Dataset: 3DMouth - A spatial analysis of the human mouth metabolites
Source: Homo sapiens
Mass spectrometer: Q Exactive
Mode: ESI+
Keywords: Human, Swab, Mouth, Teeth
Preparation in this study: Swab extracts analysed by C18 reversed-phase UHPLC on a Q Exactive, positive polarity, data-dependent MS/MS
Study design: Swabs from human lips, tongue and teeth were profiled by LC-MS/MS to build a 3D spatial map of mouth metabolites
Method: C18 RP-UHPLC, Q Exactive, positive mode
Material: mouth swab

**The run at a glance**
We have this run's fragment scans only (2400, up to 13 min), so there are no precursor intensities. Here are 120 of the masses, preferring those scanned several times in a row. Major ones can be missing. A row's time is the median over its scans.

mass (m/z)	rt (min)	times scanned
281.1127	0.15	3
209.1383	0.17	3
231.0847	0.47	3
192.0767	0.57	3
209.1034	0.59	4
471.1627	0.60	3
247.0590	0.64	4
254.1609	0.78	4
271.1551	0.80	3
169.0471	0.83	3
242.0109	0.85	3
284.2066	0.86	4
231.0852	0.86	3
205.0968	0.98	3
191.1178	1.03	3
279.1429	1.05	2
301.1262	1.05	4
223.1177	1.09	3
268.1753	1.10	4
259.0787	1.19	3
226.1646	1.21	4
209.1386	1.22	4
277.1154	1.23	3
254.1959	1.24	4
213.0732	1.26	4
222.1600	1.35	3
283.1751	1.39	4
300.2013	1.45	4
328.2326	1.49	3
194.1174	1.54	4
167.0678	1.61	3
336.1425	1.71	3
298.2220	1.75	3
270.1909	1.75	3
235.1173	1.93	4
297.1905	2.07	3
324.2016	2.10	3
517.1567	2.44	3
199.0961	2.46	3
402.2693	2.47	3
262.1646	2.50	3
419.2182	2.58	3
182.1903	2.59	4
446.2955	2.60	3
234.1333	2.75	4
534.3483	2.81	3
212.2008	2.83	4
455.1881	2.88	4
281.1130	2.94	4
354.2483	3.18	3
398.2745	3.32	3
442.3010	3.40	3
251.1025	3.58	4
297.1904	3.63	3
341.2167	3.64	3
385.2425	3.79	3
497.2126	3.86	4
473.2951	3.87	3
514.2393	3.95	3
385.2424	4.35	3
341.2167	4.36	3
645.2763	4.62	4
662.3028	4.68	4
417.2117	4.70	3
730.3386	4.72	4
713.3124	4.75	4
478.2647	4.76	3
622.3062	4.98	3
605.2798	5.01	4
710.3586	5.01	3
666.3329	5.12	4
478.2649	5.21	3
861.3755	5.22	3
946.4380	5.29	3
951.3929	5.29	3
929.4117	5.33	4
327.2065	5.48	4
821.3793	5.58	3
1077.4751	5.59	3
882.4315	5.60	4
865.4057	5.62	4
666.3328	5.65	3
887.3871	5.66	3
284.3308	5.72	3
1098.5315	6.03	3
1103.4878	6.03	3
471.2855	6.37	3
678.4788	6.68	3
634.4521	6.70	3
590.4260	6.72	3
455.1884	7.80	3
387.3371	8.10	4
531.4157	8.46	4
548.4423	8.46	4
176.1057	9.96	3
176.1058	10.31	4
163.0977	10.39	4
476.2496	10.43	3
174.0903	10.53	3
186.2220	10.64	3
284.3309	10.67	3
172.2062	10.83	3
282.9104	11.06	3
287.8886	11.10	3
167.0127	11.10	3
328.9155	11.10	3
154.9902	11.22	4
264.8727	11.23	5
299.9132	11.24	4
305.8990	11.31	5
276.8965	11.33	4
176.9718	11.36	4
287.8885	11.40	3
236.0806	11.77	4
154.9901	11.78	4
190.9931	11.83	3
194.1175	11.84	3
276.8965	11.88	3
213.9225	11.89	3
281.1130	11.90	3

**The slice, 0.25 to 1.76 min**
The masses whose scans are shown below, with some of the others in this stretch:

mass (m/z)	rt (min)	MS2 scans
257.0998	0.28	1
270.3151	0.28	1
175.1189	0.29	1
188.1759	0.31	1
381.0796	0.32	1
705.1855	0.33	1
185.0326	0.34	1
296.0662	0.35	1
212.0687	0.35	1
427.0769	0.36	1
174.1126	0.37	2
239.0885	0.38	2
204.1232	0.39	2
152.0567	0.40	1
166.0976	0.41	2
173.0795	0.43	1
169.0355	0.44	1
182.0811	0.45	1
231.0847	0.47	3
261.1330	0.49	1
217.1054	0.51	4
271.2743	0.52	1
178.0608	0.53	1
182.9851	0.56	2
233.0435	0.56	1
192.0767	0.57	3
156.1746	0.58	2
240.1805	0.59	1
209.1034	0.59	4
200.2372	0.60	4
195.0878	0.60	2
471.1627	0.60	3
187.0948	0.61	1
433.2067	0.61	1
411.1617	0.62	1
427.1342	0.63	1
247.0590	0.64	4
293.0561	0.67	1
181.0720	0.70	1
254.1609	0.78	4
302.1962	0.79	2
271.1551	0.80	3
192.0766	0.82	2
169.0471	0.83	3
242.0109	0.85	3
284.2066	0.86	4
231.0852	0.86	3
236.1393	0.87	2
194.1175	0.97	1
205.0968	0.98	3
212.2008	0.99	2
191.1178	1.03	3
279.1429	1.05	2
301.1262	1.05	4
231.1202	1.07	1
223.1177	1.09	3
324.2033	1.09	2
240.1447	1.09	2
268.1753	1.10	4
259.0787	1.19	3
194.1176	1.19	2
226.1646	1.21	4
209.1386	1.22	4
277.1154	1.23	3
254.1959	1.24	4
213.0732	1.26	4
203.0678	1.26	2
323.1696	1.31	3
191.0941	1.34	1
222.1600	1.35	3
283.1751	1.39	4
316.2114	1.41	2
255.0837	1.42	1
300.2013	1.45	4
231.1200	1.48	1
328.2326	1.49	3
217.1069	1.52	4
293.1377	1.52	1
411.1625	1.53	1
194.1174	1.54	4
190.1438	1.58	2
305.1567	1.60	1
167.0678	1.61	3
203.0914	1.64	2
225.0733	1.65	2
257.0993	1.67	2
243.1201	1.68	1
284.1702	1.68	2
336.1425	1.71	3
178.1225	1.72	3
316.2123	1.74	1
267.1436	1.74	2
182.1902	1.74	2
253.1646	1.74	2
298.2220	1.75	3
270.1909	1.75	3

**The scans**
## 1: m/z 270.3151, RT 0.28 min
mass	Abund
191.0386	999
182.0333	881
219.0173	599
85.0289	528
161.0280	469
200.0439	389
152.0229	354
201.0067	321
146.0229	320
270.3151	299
Ion formula probably C18H40N+. This scan alone may not settle the call. Some main peaks are unassigned, so the spectrum may be mixed.

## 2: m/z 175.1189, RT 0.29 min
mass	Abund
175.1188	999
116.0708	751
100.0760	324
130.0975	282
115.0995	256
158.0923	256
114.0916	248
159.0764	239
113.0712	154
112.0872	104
Tentatively Arginine, NC(N)=NCCCC(N)C(=O)O (C6H14N4O2, [M+H]+).
Peaks:
  100.0760 C5H10NO+
  112.0872 C5H10N3+
  113.0712 C5H9N2O+
  116.0708 C5H10NO2+
  130.0975 C5H12N3O+
  158.0923 C6H12N3O2+
  175.1188 C6H15N4O2+ (precursor)
Candidates for C6H14N4O2 [M+H]+, with the chance of each:
  Arginine, NC(N)=NCCCC(N)C(=O)O 0.64
  other 0.36

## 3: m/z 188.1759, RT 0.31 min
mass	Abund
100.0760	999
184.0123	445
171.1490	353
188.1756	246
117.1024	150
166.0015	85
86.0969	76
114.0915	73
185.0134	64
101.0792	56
[M+H]+ of C9H21N3O; a weak lead is N1-Acetylspermidine, CC(=O)NCCCNCCCCN or something close to it.
Peaks:
  86.0969 C5H12N+
  100.0760 C5H10NO+
  114.0915 C6H12NO+
  117.1024 C5H13N2O+
  171.1490 C9H19N2O+
  188.1756 C9H22N3O+ (precursor)
Candidates for C9H21N3O [M+H]+, with the chance of each:
  N1-Acetylspermidine, CC(=O)NCCCNCCCCN 0.19
  other 0.81

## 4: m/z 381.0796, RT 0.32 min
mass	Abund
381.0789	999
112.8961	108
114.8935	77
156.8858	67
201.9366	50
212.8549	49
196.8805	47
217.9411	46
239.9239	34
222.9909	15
Likely inorganic or metal-containing ion.

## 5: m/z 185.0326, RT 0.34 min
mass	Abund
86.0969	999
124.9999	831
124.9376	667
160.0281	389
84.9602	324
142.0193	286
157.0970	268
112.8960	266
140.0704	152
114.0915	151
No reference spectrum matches. Formula: undetermined.

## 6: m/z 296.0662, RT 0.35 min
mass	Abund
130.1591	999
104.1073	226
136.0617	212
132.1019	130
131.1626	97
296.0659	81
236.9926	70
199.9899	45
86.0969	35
Likely Glycero-3-phosphocholine, C[N+](C)(C)CCOP(=O)([O-])OCC(O)CO (C8H20NO6P, [M+K]+).
Peaks:
  104.1073 C5H14NO+ choline
  132.1019 C6H14NO2+
  199.9899 C5H8KNO3P+
  236.9926 C5H11KO6P+
  296.0659 C8H20KNO6P+ (precursor)
Candidates for C8H20NO6P [M+K]+, with the chance of each:
  Glycero-3-phosphocholine, C[N+](C)(C)CCOP(=O)([O-])OCC(O)CO 0.73
  beta-glycerylphosphocholine, C[N+](C)(C)CCOP(=O)([O-])OC(CO)CO 0.05
  other 0.22

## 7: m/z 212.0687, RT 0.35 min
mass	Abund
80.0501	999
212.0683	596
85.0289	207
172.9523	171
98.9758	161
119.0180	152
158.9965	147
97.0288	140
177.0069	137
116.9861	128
Ion formula probably C8H15KNO3+. This ion alone may not settle the call.
Peaks:
  80.0501 C5H6N+
  85.0289 C4H5O2+
  97.0288 C5H5O2+
  212.0683 C8H15KNO3+ (precursor)

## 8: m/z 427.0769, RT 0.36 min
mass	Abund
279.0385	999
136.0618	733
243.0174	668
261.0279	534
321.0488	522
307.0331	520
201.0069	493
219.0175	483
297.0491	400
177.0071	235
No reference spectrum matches. Formula: undetermined.

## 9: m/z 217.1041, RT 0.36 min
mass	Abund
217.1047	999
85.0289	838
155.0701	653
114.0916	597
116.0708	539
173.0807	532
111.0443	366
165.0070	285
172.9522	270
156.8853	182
Tentatively Azimexon, CC(C)(N1CC1C#N)N1CC1C(N)=O (C9H14N4O, [M+Na]+). This scan alone may not settle the call.
Peaks:
  114.0916 C6H12NO+
  217.1047 C9H14N4NaO+ (precursor)
Candidates for C9H14N4O [M+Na]+, with the chance of each:
  Azimexon, CC(C)(N1CC1C#N)N1CC1C(N)=O 0.53
  other 0.47

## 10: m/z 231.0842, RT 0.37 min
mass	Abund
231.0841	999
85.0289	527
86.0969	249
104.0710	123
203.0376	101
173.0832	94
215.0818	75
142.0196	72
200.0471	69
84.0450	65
Ion formula probably C9H12N4NaO2+. This ion alone may not settle the call.
Peaks:
  84.0450 C4H6NO+
  85.0289 C4H5O2+
  104.0710 C4H10NO2+
  231.0841 C9H12N4NaO2+ (precursor)

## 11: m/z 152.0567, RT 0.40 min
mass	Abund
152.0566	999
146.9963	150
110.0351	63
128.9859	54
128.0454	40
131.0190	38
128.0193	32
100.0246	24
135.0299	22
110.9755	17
Composition C5H6N5O+; not identified further.

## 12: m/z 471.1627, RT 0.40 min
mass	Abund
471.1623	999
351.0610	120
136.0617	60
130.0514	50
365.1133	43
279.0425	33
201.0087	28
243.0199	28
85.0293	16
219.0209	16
Ion formula probably C20H32KO10+. This ion alone may not settle the call.

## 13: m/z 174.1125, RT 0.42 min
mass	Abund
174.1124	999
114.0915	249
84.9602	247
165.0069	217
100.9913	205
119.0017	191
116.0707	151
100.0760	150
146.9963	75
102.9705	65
Ion C8H16NO3+, likely [M+H]+ of C8H15NO3; structure open.

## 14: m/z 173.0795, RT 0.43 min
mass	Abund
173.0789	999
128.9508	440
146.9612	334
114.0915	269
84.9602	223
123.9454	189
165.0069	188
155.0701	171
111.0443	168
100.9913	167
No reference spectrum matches. Formula: undetermined.

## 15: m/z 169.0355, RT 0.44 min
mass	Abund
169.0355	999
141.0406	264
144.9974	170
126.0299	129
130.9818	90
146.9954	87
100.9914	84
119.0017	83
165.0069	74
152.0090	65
[M+H]+ of C5H4N4O3; a weak lead is Uric acid, O=c1[nH]c(=O)c2[nH]c(O)nc2[nH]1 or something close to it.

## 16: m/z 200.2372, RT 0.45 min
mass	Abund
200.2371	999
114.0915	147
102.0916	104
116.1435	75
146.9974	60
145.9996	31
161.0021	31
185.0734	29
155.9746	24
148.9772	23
Ion formula probably C13H30N+.

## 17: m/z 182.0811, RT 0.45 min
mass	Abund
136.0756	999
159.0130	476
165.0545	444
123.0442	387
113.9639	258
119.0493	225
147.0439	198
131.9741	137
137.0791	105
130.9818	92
Likely Tyrosine, NC(Cc1ccc(O)cc1)C(=O)O (C9H11NO3, [M+H]+).
Peaks:
  119.0493 C8H7O+
  123.0442 C7H7O2+
  136.0756 C8H10NO+ tyrosine immonium
  147.0439 C9H7O2+
  165.0545 C9H9O3+
Candidates for C9H11NO3 [M+H]+, with the chance of each:
  Tyrosine, NC(Cc1ccc(O)cc1)C(=O)O 0.85
  other 0.15

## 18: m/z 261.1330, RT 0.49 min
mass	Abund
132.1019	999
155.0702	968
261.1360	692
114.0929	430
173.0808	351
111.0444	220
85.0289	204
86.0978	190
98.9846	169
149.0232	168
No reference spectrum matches. Formula: undetermined. Low-mass fragments fit 86.0978 C5H12N+. Possible markers: 86.0978 (leucine or isoleucine immonium).

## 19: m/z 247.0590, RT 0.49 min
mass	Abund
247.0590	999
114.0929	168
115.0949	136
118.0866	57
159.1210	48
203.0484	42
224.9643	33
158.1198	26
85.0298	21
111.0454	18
Ion formula probably C9H12KN4O2+. This ion alone may not settle the call.

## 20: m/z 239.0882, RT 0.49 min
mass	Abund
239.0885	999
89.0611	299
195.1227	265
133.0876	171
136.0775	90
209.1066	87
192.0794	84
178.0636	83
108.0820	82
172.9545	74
Composition C10H16NaO5+; not identified further. This ion alone may not settle the call.

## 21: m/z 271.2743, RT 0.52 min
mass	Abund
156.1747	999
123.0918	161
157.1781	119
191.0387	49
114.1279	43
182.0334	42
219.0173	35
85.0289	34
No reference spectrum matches. Ranked ion formulas (unconfirmed): C16H35N2O+, score 0.19. Low-mass fragments fit 156.1747 C10H22N+.

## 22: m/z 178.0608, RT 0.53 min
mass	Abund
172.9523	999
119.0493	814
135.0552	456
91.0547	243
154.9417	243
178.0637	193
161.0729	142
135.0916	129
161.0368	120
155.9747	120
Composition C8H8N3O2+; not identified further.

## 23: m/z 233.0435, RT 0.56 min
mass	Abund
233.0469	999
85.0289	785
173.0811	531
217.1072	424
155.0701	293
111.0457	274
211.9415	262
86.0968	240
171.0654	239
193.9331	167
Ion formula probably C8H10KN4O2+. This ion alone may not settle the call.

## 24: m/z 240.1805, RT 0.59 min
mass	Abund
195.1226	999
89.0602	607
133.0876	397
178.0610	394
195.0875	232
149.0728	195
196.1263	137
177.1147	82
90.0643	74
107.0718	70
Ion C10H26NO5+, likely [M+NH4]+ of C10H22O5; structure open.
Peaks:
  89.0602 C4H9O2+
  107.0718 C4H11O3+
  177.1147 C8H17O4+
  195.1226 C8H19O5+
Candidates for C10H22O5 [M+NH4]+, with the chance of each:
  3,6,9,12-Tetraoxatetradecan-1-ol, CCOCCOCCOCCOCCO 0.38
  other 0.62

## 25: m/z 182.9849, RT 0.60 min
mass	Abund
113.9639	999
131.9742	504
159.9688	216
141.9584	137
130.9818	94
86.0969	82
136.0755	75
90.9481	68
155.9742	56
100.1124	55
Likely inorganic or metal-containing ion.

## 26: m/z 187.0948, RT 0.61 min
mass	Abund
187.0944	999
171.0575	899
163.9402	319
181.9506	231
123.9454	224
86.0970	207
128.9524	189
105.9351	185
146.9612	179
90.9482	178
Likely inorganic or metal-containing ion. This scan alone may not settle the call.

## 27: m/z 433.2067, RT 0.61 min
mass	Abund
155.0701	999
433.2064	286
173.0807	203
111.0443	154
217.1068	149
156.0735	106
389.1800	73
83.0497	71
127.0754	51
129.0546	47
Tentatively 1,4,7,14,17,20-hexaoxacyclohexacosane-8,13,21,26-tetrone, O=C1CCCCC(=O)OCCOCCOC(=O)CCCCC(=O)OCCOCCO1 (C20H32O10, [M+H]+).
Peaks:
  83.0497 C5H7O+
  111.0443 C6H7O2+
  127.0754 C7H11O2+
  129.0546 C6H9O3+
  217.1068 C10H17O5+
  389.1800 C18H29O9+
  433.2064 C20H33O10+ (precursor)
Candidates for C20H32O10 [M+H]+, with the chance of each:
  1,4,7,14,17,20-hexaoxacyclohexacosane-8,13,21,26-tetrone, O=C1CCCCC(=O)OCCOCCOC(=O)CCCCC(=O)OCCOCCO1 0.67
  other 0.33

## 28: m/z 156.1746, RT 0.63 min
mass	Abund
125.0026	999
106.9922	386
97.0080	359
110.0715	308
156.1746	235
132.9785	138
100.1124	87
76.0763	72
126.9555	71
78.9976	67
Composition C10H22N+; not identified further. Some main peaks are unassigned, so the spectrum may be mixed.

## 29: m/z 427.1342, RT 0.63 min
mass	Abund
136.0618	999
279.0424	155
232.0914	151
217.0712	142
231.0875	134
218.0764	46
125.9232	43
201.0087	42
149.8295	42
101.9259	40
Ion formula probably C19H19N6O6+.
Candidates for C19H18N6O6 [M+H]+, with the chance of each:
  CC1(O)C(O)C(CON2C(=O)c3ccccc3C2=O)OC1n1cnc2c(N)ncnc21 0.17
  COC1C(O)C(CON2C(=O)c3ccccc3C2=O)OC1n1cnc2c(N)ncnc21 0.06
  other 0.77

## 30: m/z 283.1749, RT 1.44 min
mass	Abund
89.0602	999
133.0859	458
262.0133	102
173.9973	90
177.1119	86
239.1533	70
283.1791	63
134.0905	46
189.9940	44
[M+H]+ of Hexaethylene glycol (C12H26O7); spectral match. OCCOCCOCCOCCOCCOCCO.
Peaks:
  89.0602 C4H9O2+
  177.1119 C8H17O4+
  283.1791 C12H27O7+ (precursor)

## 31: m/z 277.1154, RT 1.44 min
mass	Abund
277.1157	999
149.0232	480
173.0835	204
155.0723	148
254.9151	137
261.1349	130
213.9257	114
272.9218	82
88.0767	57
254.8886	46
Ion C12H18N2NaO4+, likely [M+Na]+ of C12H18N2O4; structure open. This ion alone may not settle the call.
Peaks:
  88.0767 C4H10NO+
  277.1157 C12H18N2NaO4+ (precursor)

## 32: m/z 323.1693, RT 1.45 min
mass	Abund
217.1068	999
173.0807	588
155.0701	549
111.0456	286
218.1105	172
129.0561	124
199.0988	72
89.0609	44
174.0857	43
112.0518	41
Composition C14H27O8+; not identified further.
Peaks:
  89.0609 C4H9O2+
  111.0456 C6H7O2+
  129.0561 C6H9O3+
  217.1068 C10H17O5+

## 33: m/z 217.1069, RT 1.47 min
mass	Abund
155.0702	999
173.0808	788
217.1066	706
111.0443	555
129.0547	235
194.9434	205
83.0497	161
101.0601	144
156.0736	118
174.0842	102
Composition C10H17O5+; not identified further.
Peaks:
  83.0497 C5H7O+
  101.0601 C5H9O2+
  111.0443 C6H7O2+
  129.0547 C6H9O3+
  217.1066 C10H17O5+ (precursor)

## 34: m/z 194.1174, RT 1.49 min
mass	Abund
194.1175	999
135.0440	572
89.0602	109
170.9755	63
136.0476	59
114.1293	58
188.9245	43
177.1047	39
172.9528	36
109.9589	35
Composition C11H16NO2+; not identified further.
Peaks:
  135.0440 C8H7O2+
  194.1175 C11H16NO2+ (precursor)

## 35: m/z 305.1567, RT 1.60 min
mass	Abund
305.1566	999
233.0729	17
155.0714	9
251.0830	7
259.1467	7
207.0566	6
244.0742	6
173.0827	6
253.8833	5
Ion formula probably C12H26NaO7+. This scan alone may not settle the call.

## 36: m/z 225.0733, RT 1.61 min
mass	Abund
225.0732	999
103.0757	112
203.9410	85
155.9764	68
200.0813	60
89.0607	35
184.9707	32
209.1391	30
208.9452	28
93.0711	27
Composition C9H14NaO5+; not identified further. This ion alone may not settle the call.

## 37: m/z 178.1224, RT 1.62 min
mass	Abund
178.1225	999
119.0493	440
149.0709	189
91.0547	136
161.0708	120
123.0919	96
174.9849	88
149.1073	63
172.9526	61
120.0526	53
Ion formula probably C11H16NO+.

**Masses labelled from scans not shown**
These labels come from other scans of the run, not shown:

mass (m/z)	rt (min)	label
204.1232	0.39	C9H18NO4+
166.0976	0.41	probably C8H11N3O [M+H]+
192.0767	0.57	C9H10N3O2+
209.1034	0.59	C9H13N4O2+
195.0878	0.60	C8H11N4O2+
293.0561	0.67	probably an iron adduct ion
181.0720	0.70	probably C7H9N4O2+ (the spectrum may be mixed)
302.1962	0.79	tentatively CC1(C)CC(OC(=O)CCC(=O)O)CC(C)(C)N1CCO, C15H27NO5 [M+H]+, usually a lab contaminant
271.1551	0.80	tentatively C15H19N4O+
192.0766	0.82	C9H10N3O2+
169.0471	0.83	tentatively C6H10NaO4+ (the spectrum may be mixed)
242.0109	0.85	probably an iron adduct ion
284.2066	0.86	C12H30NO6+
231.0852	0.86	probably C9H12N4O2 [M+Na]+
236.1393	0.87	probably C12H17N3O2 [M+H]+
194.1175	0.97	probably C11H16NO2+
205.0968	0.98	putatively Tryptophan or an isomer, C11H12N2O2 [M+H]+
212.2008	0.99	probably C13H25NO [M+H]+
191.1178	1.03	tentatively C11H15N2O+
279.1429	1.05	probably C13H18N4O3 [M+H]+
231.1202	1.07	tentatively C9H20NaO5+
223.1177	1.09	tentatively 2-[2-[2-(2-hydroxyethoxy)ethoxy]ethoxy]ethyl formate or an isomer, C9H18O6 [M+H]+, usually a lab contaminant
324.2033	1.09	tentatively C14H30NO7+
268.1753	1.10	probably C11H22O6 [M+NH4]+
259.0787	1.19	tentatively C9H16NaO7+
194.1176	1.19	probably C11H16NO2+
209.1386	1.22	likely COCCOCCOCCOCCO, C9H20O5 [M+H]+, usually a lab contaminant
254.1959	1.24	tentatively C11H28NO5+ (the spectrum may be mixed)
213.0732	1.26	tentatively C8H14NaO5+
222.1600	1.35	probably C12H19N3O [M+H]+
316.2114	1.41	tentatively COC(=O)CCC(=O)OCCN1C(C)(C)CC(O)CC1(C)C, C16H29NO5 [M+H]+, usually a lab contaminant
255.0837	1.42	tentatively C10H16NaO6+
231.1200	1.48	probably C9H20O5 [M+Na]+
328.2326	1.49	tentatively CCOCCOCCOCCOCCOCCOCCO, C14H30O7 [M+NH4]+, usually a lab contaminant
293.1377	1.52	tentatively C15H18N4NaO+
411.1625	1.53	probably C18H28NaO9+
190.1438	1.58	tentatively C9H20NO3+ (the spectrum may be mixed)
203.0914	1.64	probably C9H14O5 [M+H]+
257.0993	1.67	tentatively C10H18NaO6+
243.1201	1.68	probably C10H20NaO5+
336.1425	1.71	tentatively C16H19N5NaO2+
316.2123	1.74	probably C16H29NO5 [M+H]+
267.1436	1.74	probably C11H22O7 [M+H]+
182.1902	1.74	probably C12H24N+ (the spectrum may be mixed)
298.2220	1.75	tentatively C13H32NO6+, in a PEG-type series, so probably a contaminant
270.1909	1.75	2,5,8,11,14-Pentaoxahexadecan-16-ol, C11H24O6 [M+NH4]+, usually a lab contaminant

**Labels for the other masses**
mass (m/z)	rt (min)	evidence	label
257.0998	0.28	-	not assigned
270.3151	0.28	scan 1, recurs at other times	tentatively C18H40N+ (the spectrum may be mixed) (perhaps background, or a peak's tail)
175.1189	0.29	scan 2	tentatively Arginine, C6H14N4O2 [M+H]+
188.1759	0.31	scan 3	tentatively N1-Acetylspermidine or an isomer, C9H21N3O [M+H]+
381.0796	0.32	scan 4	probably an inorganic or metal-containing ion
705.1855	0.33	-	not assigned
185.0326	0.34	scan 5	not assigned
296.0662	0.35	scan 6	likely Glycero-3-phosphocholine, C8H20NO6P [M+K]+
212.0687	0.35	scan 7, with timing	probably [M+K]+ of the molecule that gives 174.1126 (C8H15NO3)
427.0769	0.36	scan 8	not assigned
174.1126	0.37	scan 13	probably C8H15NO3 [M+H]+
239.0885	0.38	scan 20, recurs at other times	probably C10H16NaO5+ (perhaps background, or a peak's tail)
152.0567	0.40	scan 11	probably C5H6N5O+
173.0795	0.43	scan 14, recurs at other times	not assigned (perhaps background, or a peak's tail)
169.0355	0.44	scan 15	tentatively Uric acid or an isomer, C5H4N4O3 [M+H]+
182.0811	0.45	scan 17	likely Tyrosine, C9H11NO3 [M+H]+
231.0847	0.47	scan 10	tentatively C9H12N4NaO2+
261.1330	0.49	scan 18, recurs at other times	not assigned (perhaps background, or a peak's tail)
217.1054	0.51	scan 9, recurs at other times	tentatively Azimexon, C9H14N4O [M+Na]+ (perhaps background, or a peak's tail)
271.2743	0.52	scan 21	not assigned
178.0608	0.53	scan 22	probably C8H8N3O2+
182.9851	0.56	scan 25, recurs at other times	probably an inorganic or metal-containing ion (perhaps background, or a peak's tail)
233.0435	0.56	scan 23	tentatively C8H10KN4O2+
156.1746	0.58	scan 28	probably C10H22N+ (the spectrum may be mixed)
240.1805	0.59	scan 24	probably C10H22O5 [M+NH4]+
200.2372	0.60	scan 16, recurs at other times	tentatively C13H30N+ (perhaps background, or a peak's tail)
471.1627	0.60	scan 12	tentatively C20H32KO10+
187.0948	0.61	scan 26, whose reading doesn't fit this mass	not assigned
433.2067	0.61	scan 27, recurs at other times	tentatively 1,4,7,14,17,20-hexaoxacyclohexacosane-8,13,21,26-tetrone, C20H32O10 [M+H]+, usually a lab contaminant (perhaps background, or a peak's tail)
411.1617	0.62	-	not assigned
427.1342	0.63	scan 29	tentatively C19H19N6O6+
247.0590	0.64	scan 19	tentatively C9H12KN4O2+
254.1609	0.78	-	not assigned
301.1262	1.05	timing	probably [M+Na]+ of the molecule that gives 279.1429 (C13H18N4O3)
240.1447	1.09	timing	probably [M+NH4]+ of the molecule that gives 223.1177 (C9H18O6), usually a lab contaminant
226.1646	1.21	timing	probably [M+NH4]+ of the molecule that gives 209.1386 (likely COCCOCCOCCOCCO), usually a lab contaminant
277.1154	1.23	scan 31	probably C12H18N2O4 [M+Na]+
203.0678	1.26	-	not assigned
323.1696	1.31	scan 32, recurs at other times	C14H27O8+ (perhaps background, or a peak's tail)
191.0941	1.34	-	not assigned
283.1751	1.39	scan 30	putatively Hexaethylene glycol, C12H26O7 [M+H]+, usually a lab contaminant
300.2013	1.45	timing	probably [M+NH4]+ of the molecule that gives 283.1751 (putatively Hexaethylene glycol), usually a lab contaminant
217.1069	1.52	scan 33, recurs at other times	C10H17O5+ (perhaps background, or a peak's tail)
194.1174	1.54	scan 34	C11H16NO2+
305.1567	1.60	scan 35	tentatively C12H26NaO7+
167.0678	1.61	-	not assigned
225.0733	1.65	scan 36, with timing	probably [M+Na]+ of the molecule that gives 203.0914 (C9H14O5)
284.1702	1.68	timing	probably [M+NH4]+ of the molecule that gives 267.1436 (C11H22O7)
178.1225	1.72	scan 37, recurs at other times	tentatively C11H16NO+ (perhaps background, or a peak's tail)
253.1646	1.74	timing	probably [M+H]+ of the molecule that gives 270.1909 (2,5,8,11,14-Pentaoxahexadecan-16-ol), usually a lab contaminant

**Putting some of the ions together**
- At 0.37 min, 2 masses probably come from one molecule, C8H15NO3: 174.1126 [M+H]+ and 212.0687 [M+K]+.
- At 1.05 min, 2 masses probably come from one molecule, C13H18N4O3: 279.1429 [M+H]+ and 301.1262 [M+Na]+.
- At 1.09 min, 2 masses probably come from one molecule, tentatively 2-[2-[2-(2-hydroxyethoxy)ethoxy]ethoxy]ethyl formate or an isomer (C9H18O6), usually a lab contaminant: 223.1177 [M+H]+ and 240.1447 [M+NH4]+.
- At 1.22 min, 2 masses probably come from one molecule, likely COCCOCCOCCOCCO (C9H20O5), usually a lab contaminant: 209.1386 [M+H]+ and 226.1646 [M+NH4]+.
- At 1.39 min, 2 masses probably come from one molecule, putatively Hexaethylene glycol (C12H26O7), usually a lab contaminant: 283.1751 [M+H]+ and 300.2013 [M+NH4]+.
- At 1.64 min, 2 masses probably come from one molecule, C9H14O5: 203.0914 [M+H]+ and 225.0733 [M+Na]+.
- At 1.74 min, 2 masses probably come from one molecule, C11H22O7: 267.1436 [M+H]+ and 284.1702 [M+NH4]+.
- At 1.75 min, 2 masses probably come from one molecule, 2,5,8,11,14-Pentaoxahexadecan-16-ol (C11H24O6), usually a lab contaminant: 270.1909 [M+NH4]+ and 253.1646 [M+H]+.